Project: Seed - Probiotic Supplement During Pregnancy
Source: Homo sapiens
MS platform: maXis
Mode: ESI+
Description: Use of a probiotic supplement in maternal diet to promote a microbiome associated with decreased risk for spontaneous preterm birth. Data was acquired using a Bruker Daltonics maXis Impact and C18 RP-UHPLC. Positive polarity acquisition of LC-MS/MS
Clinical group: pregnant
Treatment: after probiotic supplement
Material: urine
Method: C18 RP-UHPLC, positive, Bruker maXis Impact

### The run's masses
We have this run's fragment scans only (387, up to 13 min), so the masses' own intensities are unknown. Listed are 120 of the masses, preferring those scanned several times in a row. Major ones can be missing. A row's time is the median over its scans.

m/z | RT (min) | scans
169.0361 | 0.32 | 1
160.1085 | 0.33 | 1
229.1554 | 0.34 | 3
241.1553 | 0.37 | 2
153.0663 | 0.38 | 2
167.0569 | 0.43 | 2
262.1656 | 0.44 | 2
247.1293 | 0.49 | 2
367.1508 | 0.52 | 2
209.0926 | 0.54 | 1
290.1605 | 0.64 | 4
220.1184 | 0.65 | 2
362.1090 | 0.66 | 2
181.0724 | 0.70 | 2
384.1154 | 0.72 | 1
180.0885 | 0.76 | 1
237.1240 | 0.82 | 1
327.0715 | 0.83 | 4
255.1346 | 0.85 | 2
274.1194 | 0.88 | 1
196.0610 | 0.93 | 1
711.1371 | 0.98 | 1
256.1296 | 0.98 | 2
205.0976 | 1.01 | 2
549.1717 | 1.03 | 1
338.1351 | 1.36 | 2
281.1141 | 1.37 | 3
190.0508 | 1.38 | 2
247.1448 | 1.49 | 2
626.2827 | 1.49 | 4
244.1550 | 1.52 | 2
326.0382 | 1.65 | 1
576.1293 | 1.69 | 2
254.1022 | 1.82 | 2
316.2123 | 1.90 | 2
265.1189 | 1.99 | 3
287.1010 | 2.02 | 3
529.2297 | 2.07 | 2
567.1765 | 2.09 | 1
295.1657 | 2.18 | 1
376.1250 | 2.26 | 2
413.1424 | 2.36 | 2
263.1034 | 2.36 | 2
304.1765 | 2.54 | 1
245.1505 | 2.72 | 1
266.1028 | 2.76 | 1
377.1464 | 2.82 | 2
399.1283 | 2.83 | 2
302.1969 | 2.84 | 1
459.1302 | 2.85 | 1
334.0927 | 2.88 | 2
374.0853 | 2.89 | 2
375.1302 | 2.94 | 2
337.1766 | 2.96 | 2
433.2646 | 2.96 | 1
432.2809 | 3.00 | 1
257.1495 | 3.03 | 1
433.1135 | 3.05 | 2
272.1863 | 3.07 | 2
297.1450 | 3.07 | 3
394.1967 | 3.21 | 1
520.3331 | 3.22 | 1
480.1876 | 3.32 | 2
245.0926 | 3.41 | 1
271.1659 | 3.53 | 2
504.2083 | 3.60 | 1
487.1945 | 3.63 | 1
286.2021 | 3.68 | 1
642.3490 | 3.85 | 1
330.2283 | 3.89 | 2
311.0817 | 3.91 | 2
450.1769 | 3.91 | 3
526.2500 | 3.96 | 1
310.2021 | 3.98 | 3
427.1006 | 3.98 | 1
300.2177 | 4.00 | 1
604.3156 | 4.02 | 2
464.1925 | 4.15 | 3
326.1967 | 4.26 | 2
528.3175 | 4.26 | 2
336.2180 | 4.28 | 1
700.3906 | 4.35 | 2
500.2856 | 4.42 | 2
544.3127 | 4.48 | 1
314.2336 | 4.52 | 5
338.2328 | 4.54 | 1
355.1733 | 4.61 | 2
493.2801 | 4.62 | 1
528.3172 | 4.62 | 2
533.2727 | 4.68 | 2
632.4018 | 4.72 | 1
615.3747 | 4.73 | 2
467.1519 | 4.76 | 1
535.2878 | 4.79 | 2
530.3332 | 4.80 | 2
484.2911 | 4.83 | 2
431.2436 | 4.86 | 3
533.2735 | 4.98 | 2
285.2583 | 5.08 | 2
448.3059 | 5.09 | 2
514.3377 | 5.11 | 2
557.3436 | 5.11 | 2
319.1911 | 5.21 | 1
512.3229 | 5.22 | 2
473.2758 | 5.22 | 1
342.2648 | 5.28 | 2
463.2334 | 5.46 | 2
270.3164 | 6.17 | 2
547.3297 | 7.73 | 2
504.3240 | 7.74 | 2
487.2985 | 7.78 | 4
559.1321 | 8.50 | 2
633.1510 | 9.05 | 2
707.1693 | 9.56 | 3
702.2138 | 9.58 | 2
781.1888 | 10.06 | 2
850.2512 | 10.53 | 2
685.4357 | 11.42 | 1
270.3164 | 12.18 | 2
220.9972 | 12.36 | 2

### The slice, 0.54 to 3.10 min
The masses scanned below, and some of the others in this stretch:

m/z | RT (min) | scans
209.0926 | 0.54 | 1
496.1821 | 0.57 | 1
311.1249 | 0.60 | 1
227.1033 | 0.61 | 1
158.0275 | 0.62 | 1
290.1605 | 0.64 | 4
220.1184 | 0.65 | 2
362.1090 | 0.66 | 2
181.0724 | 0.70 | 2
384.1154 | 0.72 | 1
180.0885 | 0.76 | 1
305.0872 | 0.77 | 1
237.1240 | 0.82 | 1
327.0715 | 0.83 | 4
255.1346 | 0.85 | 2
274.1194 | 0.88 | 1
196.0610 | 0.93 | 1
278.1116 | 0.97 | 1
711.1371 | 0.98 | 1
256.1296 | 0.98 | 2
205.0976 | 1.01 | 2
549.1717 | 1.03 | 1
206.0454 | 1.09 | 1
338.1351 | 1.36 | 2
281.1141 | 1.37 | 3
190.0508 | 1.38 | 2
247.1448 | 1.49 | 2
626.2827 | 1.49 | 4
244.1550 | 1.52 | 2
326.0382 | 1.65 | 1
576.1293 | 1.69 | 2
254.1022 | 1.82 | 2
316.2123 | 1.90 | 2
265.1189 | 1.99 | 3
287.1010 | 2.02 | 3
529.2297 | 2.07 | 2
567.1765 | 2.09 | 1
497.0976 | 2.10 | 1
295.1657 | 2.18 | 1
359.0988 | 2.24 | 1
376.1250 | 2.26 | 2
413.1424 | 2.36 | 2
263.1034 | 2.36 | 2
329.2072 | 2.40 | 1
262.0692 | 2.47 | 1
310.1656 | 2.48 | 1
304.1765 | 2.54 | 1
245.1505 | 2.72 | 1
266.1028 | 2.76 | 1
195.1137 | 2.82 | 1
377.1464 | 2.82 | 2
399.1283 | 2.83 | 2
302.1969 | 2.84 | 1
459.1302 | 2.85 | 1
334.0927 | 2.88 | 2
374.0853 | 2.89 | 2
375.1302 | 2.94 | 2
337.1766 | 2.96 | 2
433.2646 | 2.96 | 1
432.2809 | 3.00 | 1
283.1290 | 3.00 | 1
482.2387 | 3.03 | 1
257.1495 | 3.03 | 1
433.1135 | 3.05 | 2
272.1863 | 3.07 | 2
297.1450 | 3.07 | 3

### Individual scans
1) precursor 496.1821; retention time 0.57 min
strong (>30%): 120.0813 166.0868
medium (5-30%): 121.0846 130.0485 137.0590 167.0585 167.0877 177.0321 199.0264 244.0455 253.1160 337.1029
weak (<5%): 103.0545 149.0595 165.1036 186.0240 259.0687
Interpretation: Fragments with one fitting formula: 166.0868 C9H12NO2+, 120.0813 C8H10N+. Often a marker: 120.0813 (phenylalanine immonium); isomers are possible. No formula scored well. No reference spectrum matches.

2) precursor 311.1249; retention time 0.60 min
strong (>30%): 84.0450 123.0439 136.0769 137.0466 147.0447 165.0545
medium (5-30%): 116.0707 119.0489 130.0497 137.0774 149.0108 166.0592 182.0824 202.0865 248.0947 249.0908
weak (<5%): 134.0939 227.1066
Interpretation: [M+H]+ of C14H18N2O6, probably Glutamyltyrosine, NC(CCC(=O)NC(Cc1ccc(O)cc1)C(=O)O)C(=O)O. Class: Carboxylic acids and derivatives.
Peak assignments: m/z 84.0450 C4H6NO+; m/z 116.0707 C5H10NO2+; m/z 119.0489 C8H7O+; m/z 123.0439 C7H7O2+; m/z 130.0497 C5H8NO3+ from *C(=O)CCC(N)C(=O)O; m/z 136.0769 C8H10NO+ tyrosine immonium; m/z 137.0466 C7H7NO2+•; m/z 147.0447 C9H7O2+; m/z 165.0545 C9H9O3+ from *C(Cc1ccc(O)cc1)C(=O)O; m/z 182.0824 C9H12NO3+ from *NC(Cc1ccc(O)cc1)C(=O)O; m/z 202.0865 C12H12NO2+
Structure candidates for C14H18N2O6 [M+H]+, most likely first: Glutamyltyrosine, NC(CCC(=O)NC(Cc1ccc(O)cc1)C(=O)O)C(=O)O 0.87; none of these 0.13

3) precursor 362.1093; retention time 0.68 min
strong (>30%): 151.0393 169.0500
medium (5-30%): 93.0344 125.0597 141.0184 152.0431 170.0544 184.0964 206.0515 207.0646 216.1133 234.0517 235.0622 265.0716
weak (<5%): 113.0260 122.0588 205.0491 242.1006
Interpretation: C14H20NO10+; most likely C14H16O10 as [M+NH4]+. No structure assigned.
Peak assignments: m/z 93.0344 C6H5O+; m/z 125.0597 C7H9O2+; m/z 141.0184 C6H5O4+; m/z 151.0393 C8H7O3+; m/z 169.0500 C8H9O4+; m/z 184.0964 C9H14NO3+; m/z 205.0491 C11H9O4+; m/z 265.0716 C13H13O6+

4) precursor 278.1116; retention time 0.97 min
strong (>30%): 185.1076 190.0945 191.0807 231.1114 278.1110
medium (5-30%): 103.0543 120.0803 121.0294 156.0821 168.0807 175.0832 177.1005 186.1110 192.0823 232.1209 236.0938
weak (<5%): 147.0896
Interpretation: Ion formula C11H17N3NaO4+; adduct and structure open. This ion alone may not settle the call.

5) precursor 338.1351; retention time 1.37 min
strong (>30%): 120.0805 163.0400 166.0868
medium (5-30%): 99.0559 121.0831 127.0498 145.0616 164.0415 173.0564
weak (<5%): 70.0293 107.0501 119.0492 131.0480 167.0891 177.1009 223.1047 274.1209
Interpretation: Likely Asp-Gly-Phe, NC(CC(=O)O)C(=O)NCC(=O)NC(Cc1ccccc1)C(=O)O or a close isomer (C15H19N3O6, [M+H]+).
Peak assignments: m/z 70.0293 C3H4NO+; m/z 99.0559 C4H7N2O+; m/z 119.0492 C8H7O+; m/z 120.0805 C8H10N+; m/z 127.0498 C5H7N2O2+; m/z 145.0616 C5H9N2O3+; m/z 163.0400 C9H7O3+; m/z 166.0868 C9H12NO2+; m/z 173.0564 C6H9N2O4+

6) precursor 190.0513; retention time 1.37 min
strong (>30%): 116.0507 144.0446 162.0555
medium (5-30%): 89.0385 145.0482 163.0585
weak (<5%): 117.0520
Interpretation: [M+H]+ of C10H7NO3, probably Kynurenic acid, O=C(O)c1cc(=O)c2ccccc2[nH]1. Class: Quinolines and derivatives.
Peak assignments: m/z 89.0385 C7H5+; m/z 116.0507 C8H6N+ (loss of C2H2O3); m/z 144.0446 C9H6NO+ (loss of CH2O2); m/z 162.0555 C9H8NO2+ (loss of CO)
Structure candidates for C10H7NO3 [M+H]+, most likely first: Kynurenic acid, O=C(O)c1cc(=O)c2ccccc2[nH]1 0.79; 8-hydroxy-2-quinolinecarboxylic acid, O=C(O)c1ccc2cccc(O)c2n1 0.05; none of these 0.16

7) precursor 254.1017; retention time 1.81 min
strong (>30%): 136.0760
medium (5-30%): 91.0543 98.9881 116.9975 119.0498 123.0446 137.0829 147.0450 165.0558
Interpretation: [M+H]+ of C12H15NO5; best candidate, uncertain: N-Lactoyl-tyrosine (N-Lac-Tyr), CC(O)C(=O)NC(Cc1ccc(O)cc1)C(=O)O. Class: Carboxylic acids and derivatives.
Peak assignments: m/z 91.0543 C7H7+; m/z 119.0498 C8H7O+; m/z 123.0446 C7H7O2+; m/z 136.0760 C8H10NO+; m/z 147.0450 C9H7O2+; m/z 165.0558 C9H9O3+ (loss of C3H7NO2)
Structure candidates for C12H15NO5 [M+H]+, most likely first: N-Lactoyl-tyrosine (N-Lac-Tyr), CC(O)C(=O)NC(Cc1ccc(O)cc1)C(=O)O 0.67; none of these 0.33

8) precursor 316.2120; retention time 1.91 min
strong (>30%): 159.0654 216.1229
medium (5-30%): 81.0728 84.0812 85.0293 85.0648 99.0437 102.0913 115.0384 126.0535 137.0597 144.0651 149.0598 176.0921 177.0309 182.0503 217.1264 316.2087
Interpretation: [M+H]+ of C16H29NO5; best candidate, uncertain: COC(=O)CCC(=O)OCCN1C(C)(C)CC(O)CC1(C)C.
Peak assignments: m/z 84.0812 C5H10N+; m/z 85.0293 C4H5O2+; m/z 85.0648 C5H9O+; m/z 99.0437 C5H7O2+; m/z 102.0913 C5H12NO+; m/z 115.0384 C5H7O3+; m/z 137.0597 C8H9O2+; m/z 144.0651 C6H10NO3+; m/z 149.0598 C9H9O2+; m/z 159.0654 C7H11O4+; m/z 176.0921 C7H14NO4+; m/z 216.1229 C10H18NO4+
Structure candidates for C16H29NO5 [M+H]+, most likely first: COC(=O)CCC(=O)OCCN1C(C)(C)CC(O)CC1(C)C 0.63; C=C(CC(=O)OC)OOCCN1C(C)(C)CC(O)CC1(C)C 0.06; COC(=O)CCC(=O)OCCN1C(C)(C)CCC(O)C1(C)C 0.03; none of these 0.28

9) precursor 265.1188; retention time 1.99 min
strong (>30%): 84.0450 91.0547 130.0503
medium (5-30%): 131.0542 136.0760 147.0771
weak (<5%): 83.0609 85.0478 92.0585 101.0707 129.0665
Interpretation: Phenylacetylglutamine, C13H16N2O4, [M+H]+, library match (level 2). SMILES NC(=O)CCC(NC(=O)Cc1ccccc1)C(=O)O Regioisomers cannot be ruled out by MS2. Compound class: Carboxylic acids and derivatives.
Peak assignments: m/z 83.0609 C4H7N2+; m/z 84.0450 C4H6NO+; m/z 91.0547 C7H7+ benzyl/tropylium; m/z 101.0707 C4H9N2O+; m/z 129.0665 C5H9N2O2+; m/z 130.0503 C5H8NO3+ from *C(CCC(N)=O)C(=O)O; m/z 136.0760 C8H10NO+ from *NC(=O)Cc1ccccc1; m/z 147.0771 C5H11N2O3+ from *NC(CCC(N)=O)C(=O)O

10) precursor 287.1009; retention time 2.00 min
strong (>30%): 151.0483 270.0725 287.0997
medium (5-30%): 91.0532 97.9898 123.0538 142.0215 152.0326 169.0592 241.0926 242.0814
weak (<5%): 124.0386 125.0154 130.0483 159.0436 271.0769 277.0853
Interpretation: Comes out with scan 9, and the two masses fit one molecule, C13H16N2O4, as [M+H]+ there and [M+Na]+ here. [M+Na]+ of C13H16N2O4, probably Phenylacetylglutamine, NC(=O)CCC(NC(=O)Cc1ccccc1)C(=O)O. Class: Carboxylic acids and derivatives. This scan alone may not settle the call.
Peak assignments: m/z 123.0538 C4H8N2NaO+; m/z 130.0483 C3H9NNaO3+; m/z 151.0483 C5H8N2NaO2+; m/z 152.0326 C5H7NNaO3+; m/z 159.0436 C10H7O2+; m/z 169.0592 C5H10N2NaO3+; m/z 287.0997 C13H16N2NaO4+ (precursor)
Structure candidates for C13H16N2O4 [M+Na]+, most likely first: Phenylacetylglutamine, NC(=O)CCC(NC(=O)Cc1ccccc1)C(=O)O 0.89; none of these 0.11

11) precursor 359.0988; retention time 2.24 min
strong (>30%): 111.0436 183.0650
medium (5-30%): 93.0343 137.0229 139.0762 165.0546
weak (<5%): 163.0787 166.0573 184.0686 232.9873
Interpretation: C15H19O10+; most likely C15H18O10 as [M+H]+. No structure assigned. Class: Tannins.
Peak assignments: m/z 93.0343 C6H5O+; m/z 111.0436 C6H7O2+; m/z 137.0229 C7H5O3+; m/z 139.0762 C8H11O2+; m/z 165.0546 C9H9O3+; m/z 183.0650 C9H11O4+

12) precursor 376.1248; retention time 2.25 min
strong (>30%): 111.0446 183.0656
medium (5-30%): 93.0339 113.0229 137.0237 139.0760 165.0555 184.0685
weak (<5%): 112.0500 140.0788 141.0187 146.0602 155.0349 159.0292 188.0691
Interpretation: Elutes with scan 11, and together they fit one molecule, C15H18O10, as [M+H]+ there and [M+NH4]+ here. That would make the ion C15H22NO10+.
Peak assignments: m/z 93.0339 C6H5O+; m/z 111.0446 C6H7O2+; m/z 113.0229 C5H5O3+; m/z 137.0237 C7H5O3+; m/z 139.0760 C8H11O2+; m/z 165.0555 C9H9O3+; m/z 183.0656 C9H11O4+

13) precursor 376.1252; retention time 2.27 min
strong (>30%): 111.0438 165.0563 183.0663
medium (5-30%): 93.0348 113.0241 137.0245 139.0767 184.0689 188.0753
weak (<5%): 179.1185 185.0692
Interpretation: Comes out with scan 11, and the two masses fit one molecule, C15H18O10, as [M+H]+ there and [M+NH4]+ here. That would make the ion C15H22NO10+.
Peak assignments: m/z 111.0438 C6H7O2+; m/z 113.0241 C5H5O3+; m/z 137.0245 C7H5O3+; m/z 139.0767 C8H11O2+; m/z 183.0663 C9H11O4+

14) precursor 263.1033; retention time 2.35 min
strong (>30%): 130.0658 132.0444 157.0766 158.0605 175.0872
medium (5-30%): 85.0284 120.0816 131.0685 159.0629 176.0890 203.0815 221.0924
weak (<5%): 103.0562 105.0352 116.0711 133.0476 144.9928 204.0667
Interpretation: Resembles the [M+H]+ spectrum of a known compound (CC(=O)NC(Cc1c[nH]c2ccccc(=O)c12)C(=O)O, m/z 275.1026); the precursor differs by -C. So [M+H]+ of C13H14N2O4. Treat the relationship as a lead only.
Peak assignments: m/z 120.0816 C8H10N+; m/z 130.0658 C9H8N+; m/z 157.0766 C10H9N2+; m/z 158.0605 C10H8NO+; m/z 175.0872 C10H11N2O+ (loss of C3H4O3); m/z 204.0667 C11H10NO3+ (loss of C2H5NO)

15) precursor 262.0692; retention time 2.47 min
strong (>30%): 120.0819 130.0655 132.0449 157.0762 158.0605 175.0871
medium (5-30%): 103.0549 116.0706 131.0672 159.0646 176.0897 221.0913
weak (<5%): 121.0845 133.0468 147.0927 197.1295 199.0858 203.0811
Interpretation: Fragments with one fitting formula: 157.0762 C10H9N2+, 130.0655 C9H8N+, 116.0706 C5H10NO2+, 103.0549 C8H7+. Often a marker: 130.0655 (indole methylene); isomers are possible. No formula scored well. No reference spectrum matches.

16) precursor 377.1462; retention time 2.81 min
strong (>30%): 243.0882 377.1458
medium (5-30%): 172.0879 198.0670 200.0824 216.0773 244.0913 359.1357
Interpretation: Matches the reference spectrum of Riboflavin. Formula C17H20N4O6, ion [M+H]+, structure n1c2c(=O)[nH]c(=O)nc-2n(CC(O)C(O)C(O)CO)c2cc(C)c(C)cc12. Belongs to Pteridines and derivatives.
Peak assignments: m/z 172.0879 C10H10N3+; m/z 198.0670 C11H8N3O+; m/z 200.0824 C11H10N3O+; m/z 243.0882 C12H11N4O2+ from *n1c2nc(=O)[nH]c(=O)c-2nc2cc(C)c(C)cc21; m/z 359.1357 C17H19N4O5+ (loss of H2O); m/z 377.1458 C17H21N4O6+ (precursor)

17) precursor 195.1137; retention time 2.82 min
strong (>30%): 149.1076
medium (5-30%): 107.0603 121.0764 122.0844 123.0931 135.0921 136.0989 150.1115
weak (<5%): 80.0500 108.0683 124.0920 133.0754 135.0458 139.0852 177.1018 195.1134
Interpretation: C10H15N2O2+; most likely C10H14N2O2 as [M+H]+. No structure assigned. Class: Diazines.
Peak assignments: m/z 107.0603 C6H7N2+ (loss of C4H8O2); m/z 121.0764 C7H9N2+ (loss of C3H6O2); m/z 122.0844 C7H10N2+•; m/z 135.0921 C8H11N2+ (loss of C2H4O2); m/z 149.1076 C9H13N2+ (loss of CH2O2); m/z 177.1018 C10H13N2O+ (loss of H2O); m/z 195.1134 C10H15N2O2+ (precursor)
Structure candidates for C10H14N2O2 [M+H]+, most likely first: 4-(5,6-dimethylpyrazin-2-yl)butanoic acid, Cc1ncc(CCCC(=O)O)nc1C 0.10; Cc1cnc(C)c(CCCC(=O)O)n1 (in silico) 0.07; Cc1cnc(CCCC(=O)O)c(C)n1 (in silico) 0.04; none of these 0.79

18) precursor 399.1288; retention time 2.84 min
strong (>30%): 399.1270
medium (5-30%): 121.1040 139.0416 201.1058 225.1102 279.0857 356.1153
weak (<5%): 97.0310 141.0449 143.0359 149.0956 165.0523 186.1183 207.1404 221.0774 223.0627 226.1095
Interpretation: Appears at about the same time as scan 16, and the two masses fit one molecule, C17H20N4O6, as [M+H]+ there and [M+Na]+ here. The ion is then C17H20N4NaO6+.

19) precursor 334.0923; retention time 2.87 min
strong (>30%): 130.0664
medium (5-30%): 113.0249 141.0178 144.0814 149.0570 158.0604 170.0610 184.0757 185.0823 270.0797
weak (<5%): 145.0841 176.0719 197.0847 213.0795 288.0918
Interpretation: Neutral losses: C6H8O6 to 158.0604. Fragments with one fitting formula: 144.0814 C10H10N+. No formula scored well. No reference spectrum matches.

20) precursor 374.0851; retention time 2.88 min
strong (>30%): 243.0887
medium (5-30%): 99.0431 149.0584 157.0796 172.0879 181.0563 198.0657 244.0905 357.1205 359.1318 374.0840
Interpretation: Tentative composition C16H17NNaO8+. This scan alone may not settle the call.

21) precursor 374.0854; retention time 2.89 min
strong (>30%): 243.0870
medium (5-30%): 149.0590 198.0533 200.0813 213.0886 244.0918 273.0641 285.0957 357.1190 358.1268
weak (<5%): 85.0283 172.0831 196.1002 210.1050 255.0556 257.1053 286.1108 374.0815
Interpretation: C16H17NNaO8+; most likely C16H17NO8 as [M+Na]+. No structure assigned. This scan alone may not settle the call.
Peak assignments: m/z 85.0283 C4H5O2+; m/z 198.0533 C10H9NNaO2+; m/z 213.0886 C12H14NaO2+; m/z 243.0870 C11H15O6+; m/z 374.0815 C16H17NNaO8+ (precursor)

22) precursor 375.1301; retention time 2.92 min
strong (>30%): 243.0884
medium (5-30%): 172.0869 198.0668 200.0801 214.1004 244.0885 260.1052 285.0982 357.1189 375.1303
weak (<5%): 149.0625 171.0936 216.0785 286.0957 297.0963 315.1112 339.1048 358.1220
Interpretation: C17H19N4O6+; most likely C17H18N4O6 as [M+H]+. No structure assigned. Class: Pteridines and derivatives.
Peak assignments: m/z 172.0869 C10H10N3+; m/z 198.0668 C11H8N3O+; m/z 214.1004 C14H14O2+•; m/z 243.0884 C12H11N4O2+; m/z 244.0885 C16H10N3+; m/z 285.0982 C14H13N4O3+ (loss of C3H6O3); m/z 375.1303 C17H19N4O6+ (precursor)
Structure candidates for C17H18N4O6 [M+H]+, most likely first: Cc1cc2nc3c(=O)[nH]c(=O)nc-3n(CC(O)C(O)C(=O)CO)c2cc1C 0.27; Cc1cc2nc3c(=O)[nH]c(=O)nc-3n(CC3OC(O)C(O)C3O)c2cc1C 0.06; none of these 0.67

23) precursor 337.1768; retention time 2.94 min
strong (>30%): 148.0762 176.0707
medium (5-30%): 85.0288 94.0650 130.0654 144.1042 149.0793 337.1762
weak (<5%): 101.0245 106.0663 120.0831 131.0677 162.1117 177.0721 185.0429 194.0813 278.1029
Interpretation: Tentative composition C17H25N2O5+.
Peak assignments: m/z 85.0288 C4H5O2+; m/z 94.0650 C6H8N+; m/z 130.0654 C9H8N+; m/z 148.0762 C9H10NO+; m/z 176.0707 C10H10NO2+; m/z 194.0813 C10H12NO3+; m/z 278.1029 C14H16NO5+ (loss of C3H9N); m/z 337.1762 C17H25N2O5+ (precursor)
Structure candidates for C17H24N2O5 [M+H]+, most likely first: C[N+](C)(C)CC(CC(=O)[O-])OC(=O)CCC(=O)Nc1ccccc1 (in silico) 0.14; none of these 0.86

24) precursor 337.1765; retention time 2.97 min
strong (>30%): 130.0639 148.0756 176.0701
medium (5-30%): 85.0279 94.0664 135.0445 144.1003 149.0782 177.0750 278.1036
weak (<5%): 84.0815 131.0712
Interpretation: Tentative composition C17H25N2O5+.
Peak assignments: m/z 84.0815 C5H10N+; m/z 85.0279 C4H5O2+; m/z 94.0664 C6H8N+; m/z 135.0445 C8H7O2+; m/z 148.0756 C9H10NO+; m/z 176.0701 C10H10NO2+; m/z 278.1036 C14H16NO5+ (loss of C3H9N)
Structure candidates for C17H24N2O5 [M+H]+, most likely first: C[N+](C)(C)CC(CC(=O)[O-])OC(=O)CCC(=O)Nc1ccccc1 (in silico) 0.14; none of these 0.86

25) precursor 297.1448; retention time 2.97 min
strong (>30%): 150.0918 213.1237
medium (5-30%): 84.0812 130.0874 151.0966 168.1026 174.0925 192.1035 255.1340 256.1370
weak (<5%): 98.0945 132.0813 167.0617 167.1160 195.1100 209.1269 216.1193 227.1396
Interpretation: C14H21N2O5+; most likely C14H20N2O5 as [M+H]+. No structure assigned. Class: Carboxylic acids and derivatives.
Peak assignments: m/z 84.0812 C5H10N+; m/z 130.0874 C6H12NO2+; m/z 150.0918 C9H12NO+; m/z 168.1026 C9H14NO2+; m/z 174.0925 C11H12NO+; m/z 213.1237 C10H17N2O3+ (loss of C4H4O2); m/z 227.1396 C11H19N2O3+ (loss of C3H2O2); m/z 255.1340 C12H19N2O4+ (loss of C2H2O)

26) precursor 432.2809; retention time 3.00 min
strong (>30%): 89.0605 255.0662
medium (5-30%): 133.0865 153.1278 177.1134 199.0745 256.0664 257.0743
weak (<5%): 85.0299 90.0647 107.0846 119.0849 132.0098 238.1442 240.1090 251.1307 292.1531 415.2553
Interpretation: Ion formula C18H42NO10+; adduct and structure open. Some main peaks are unassigned, so the spectrum may be mixed.

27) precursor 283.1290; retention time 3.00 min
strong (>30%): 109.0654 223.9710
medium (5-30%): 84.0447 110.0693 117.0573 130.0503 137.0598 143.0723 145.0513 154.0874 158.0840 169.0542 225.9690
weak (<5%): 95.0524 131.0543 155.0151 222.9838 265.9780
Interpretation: C13H19N2O5+; most likely C13H18N2O5 as [M+H]+. No structure assigned. This scan alone may not settle the call.
Peak assignments: m/z 84.0447 C4H6NO+; m/z 109.0654 C7H9O+; m/z 117.0573 C8H7N+•; m/z 130.0503 C5H8NO3+; m/z 137.0598 C8H9O2+; m/z 154.0874 C8H12NO2+; m/z 158.0840 C10H10N2+•

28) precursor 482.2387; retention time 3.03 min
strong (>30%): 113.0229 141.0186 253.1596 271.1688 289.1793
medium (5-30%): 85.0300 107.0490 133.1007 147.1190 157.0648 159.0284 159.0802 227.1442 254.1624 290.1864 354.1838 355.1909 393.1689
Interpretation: [M+NH4]+ of C24H32O9: 16-Glucuronide-estriol, CC12CCC3c4ccc(O)cc4CCC3C1CC(OC1OC(C(=O)O)C(O)C(O)C1O)C2O, or an isomer much like it. Class: Steroids and steroid derivatives.
Peak assignments: m/z 107.0490 C7H7O+; m/z 113.0229 C5H5O3+; m/z 133.1007 C10H13+; m/z 141.0186 C6H5O4+; m/z 157.0648 C11H9O+; m/z 159.0284 C6H7O5+; m/z 159.0802 C11H11O+; m/z 227.1442 C16H19O+; m/z 253.1596 C18H21O+; m/z 354.1838 C22H26O4+•; m/z 355.1909 C22H27O4+
Structure candidates for C24H32O9 [M+NH4]+, most likely first: 16-Glucuronide-estriol, CC12CCC3c4ccc(O)cc4CCC3C1CC(OC1OC(C(=O)O)C(O)C(O)C1O)C2O 0.13; 16alpha,17alpha-estriol 17-O-(beta-glucuronate), CC12CCC3c4ccc(O)cc4CCC3C1CC(O)C2OC1OC(C(=O)O)C(O)C(O)C1O 0.13; estriol 3-glucuronide, CC12CCC3c4ccc(OC5OC(C(=O)O)C(O)C(O)C5O)cc4CCC3C1CC(O)C2O 0.13; CC12CCC3c4ccc(O)cc4CCC3C1CCC2(O)OC1OC(C(=O)O)C(O)C(O)C1O 0.05; none of these 0.56

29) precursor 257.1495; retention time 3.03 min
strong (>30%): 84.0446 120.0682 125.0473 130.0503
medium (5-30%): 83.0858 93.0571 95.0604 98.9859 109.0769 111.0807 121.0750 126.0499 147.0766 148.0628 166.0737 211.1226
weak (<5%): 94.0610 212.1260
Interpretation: Tentative composition C12H21N2O4+.
Peak assignments: m/z 83.0858 C6H11+; m/z 84.0446 C4H6NO+; m/z 93.0571 C6H7N+•; m/z 109.0769 C6H9N2+; m/z 111.0807 C7H11O+; m/z 120.0682 C7H8N2+•; m/z 125.0473 C6H7NO2+•; m/z 130.0503 C5H8NO3+; m/z 147.0766 C5H11N2O3+; m/z 166.0737 C8H10N2O2+•
Structure candidates for C12H20N2O4 [M+H]+, most likely first: 5-amino-2-(hept-2-enoylamino)-5-oxopentanoic acid, CCCCC=CC(=O)NC(CCC(N)=O)C(=O)O (in silico) 0.11; N(2)-[(2E)-3-methylhex-2-enoyl]-glutamine, CCCC(C)=CC(=O)NC(CCC(N)=O)C(=O)O 0.04; none of these 0.85

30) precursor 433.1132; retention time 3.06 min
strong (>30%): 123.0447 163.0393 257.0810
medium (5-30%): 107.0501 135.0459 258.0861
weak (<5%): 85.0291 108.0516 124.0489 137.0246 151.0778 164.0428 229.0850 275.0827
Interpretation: Ion formula C21H21O10+; adduct and structure open. Class: Isoflavonoids.
Peak assignments: m/z 107.0501 C7H7O+; m/z 123.0447 C7H7O2+; m/z 163.0393 C9H7O3+; m/z 257.0810 C15H13O4+

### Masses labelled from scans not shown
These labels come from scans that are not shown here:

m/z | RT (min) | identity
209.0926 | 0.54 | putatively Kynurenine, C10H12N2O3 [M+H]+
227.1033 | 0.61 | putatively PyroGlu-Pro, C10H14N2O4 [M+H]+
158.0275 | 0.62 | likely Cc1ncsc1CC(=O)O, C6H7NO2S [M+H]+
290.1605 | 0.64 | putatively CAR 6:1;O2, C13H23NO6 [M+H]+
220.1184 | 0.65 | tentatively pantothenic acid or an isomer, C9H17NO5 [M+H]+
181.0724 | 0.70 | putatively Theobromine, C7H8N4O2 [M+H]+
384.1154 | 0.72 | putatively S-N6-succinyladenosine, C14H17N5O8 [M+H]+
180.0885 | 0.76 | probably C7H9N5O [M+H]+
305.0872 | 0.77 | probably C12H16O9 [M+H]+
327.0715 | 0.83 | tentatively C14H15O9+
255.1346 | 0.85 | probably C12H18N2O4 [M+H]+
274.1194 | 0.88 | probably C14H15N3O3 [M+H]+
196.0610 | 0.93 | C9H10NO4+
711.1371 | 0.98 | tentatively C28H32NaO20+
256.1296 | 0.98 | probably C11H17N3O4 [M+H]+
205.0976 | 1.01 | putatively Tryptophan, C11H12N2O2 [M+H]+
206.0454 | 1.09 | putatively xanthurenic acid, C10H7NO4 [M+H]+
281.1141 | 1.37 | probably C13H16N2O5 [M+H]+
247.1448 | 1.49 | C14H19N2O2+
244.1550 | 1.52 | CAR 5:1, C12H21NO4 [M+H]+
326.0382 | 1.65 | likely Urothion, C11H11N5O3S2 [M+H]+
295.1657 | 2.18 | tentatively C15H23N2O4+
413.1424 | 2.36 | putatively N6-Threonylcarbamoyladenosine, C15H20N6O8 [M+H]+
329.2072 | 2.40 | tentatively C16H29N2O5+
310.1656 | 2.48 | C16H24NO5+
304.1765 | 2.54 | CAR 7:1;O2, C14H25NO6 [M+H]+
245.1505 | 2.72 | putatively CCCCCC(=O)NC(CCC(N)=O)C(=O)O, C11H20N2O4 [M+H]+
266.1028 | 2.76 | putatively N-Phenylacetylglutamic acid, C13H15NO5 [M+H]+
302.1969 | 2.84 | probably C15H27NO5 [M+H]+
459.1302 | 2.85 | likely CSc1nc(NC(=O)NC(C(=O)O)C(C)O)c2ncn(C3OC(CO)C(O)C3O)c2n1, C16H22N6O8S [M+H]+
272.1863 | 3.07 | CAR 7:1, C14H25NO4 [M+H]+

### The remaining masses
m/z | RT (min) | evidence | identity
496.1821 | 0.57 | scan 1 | unknown
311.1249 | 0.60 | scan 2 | likely Glutamyltyrosine, C14H18N2O6 [M+H]+
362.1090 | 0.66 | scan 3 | probably C14H16O10 [M+NH4]+
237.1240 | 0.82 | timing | probably [M+H-H2O]+ of the molecule that gives 255.1346 (C12H18N2O4)
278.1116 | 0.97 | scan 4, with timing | probably [M+Na]+ of the molecule that gives 256.1296 (C11H17N3O4)
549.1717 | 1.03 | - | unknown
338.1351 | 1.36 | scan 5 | likely Asp-Gly-Phe or an isomer, C15H19N3O6 [M+H]+
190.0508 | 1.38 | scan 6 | likely Kynurenic acid, C10H7NO3 [M+H]+
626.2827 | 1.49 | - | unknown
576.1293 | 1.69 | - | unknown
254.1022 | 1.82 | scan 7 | tentatively N-Lactoyl-tyrosine (N-Lac-Tyr), C12H15NO5 [M+H]+
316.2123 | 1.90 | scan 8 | tentatively COC(=O)CCC(=O)OCCN1C(C)(C)CC(O)CC1(C)C, C16H29NO5 [M+H]+, usually a lab contaminant
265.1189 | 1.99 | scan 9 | putatively Phenylacetylglutamine, C13H16N2O4 [M+H]+
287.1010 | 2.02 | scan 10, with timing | probably [M+Na]+ of the molecule that gives 265.1189 (putatively Phenylacetylglutamine)
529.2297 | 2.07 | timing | probably [2M+H]+ of the molecule that gives 265.1189 (putatively Phenylacetylglutamine)
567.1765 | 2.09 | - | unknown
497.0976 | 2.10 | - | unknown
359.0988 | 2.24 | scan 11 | probably C15H18O10 [M+H]+
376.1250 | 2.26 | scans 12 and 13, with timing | probably [M+NH4]+ of the molecule that gives 359.0988 (C15H18O10)
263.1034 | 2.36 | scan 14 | probably C13H14N2O4 [M+H]+
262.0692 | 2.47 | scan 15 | unknown
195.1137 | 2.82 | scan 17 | probably C10H14N2O2 [M+H]+
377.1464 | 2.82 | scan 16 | putatively Riboflavin, C17H20N4O6 [M+H]+
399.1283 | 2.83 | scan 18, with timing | probably [M+Na]+ of the molecule that gives 377.1464 (putatively Riboflavin)
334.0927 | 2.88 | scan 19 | unknown
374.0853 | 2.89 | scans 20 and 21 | probably C16H17NO8 [M+Na]+
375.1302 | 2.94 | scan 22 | probably C17H18N4O6 [M+H]+
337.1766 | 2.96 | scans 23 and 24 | tentatively C17H25N2O5+
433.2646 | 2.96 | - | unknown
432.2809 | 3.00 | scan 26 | probably C18H42NO10+ (the spectrum may be mixed)
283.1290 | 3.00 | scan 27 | probably C13H18N2O5 [M+H]+
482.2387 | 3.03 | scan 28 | 16-Glucuronide-estriol or an isomer, C24H32O9 [M+NH4]+
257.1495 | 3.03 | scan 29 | tentatively C12H21N2O4+
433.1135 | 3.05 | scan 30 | C21H21O10+
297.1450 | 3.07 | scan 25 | probably C14H20N2O5 [M+H]+

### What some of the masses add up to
- At 0.85 min, 2 masses probably come from one molecule, C12H18N2O4: 255.1346 [M+H]+ and 237.1240 [M+H-H2O]+.
- At 0.98 min, 2 masses probably come from one molecule, C11H17N3O4: 256.1296 [M+H]+ and 278.1116 [M+Na]+.
- At 1.99 min, 3 masses probably come from one molecule, putatively Phenylacetylglutamine (C13H16N2O4): 265.1189 [M+H]+, 287.1010 [M+Na]+ and 529.2297 [2M+H]+.
- At 2.24 min, 2 masses probably come from one molecule, C15H18O10: 359.0988 [M+H]+ and 376.1250 [M+NH4]+.
- At 2.82 min, 2 masses probably come from one molecule, putatively Riboflavin (C17H20N4O6): 377.1464 [M+H]+ and 399.1283 [M+Na]+.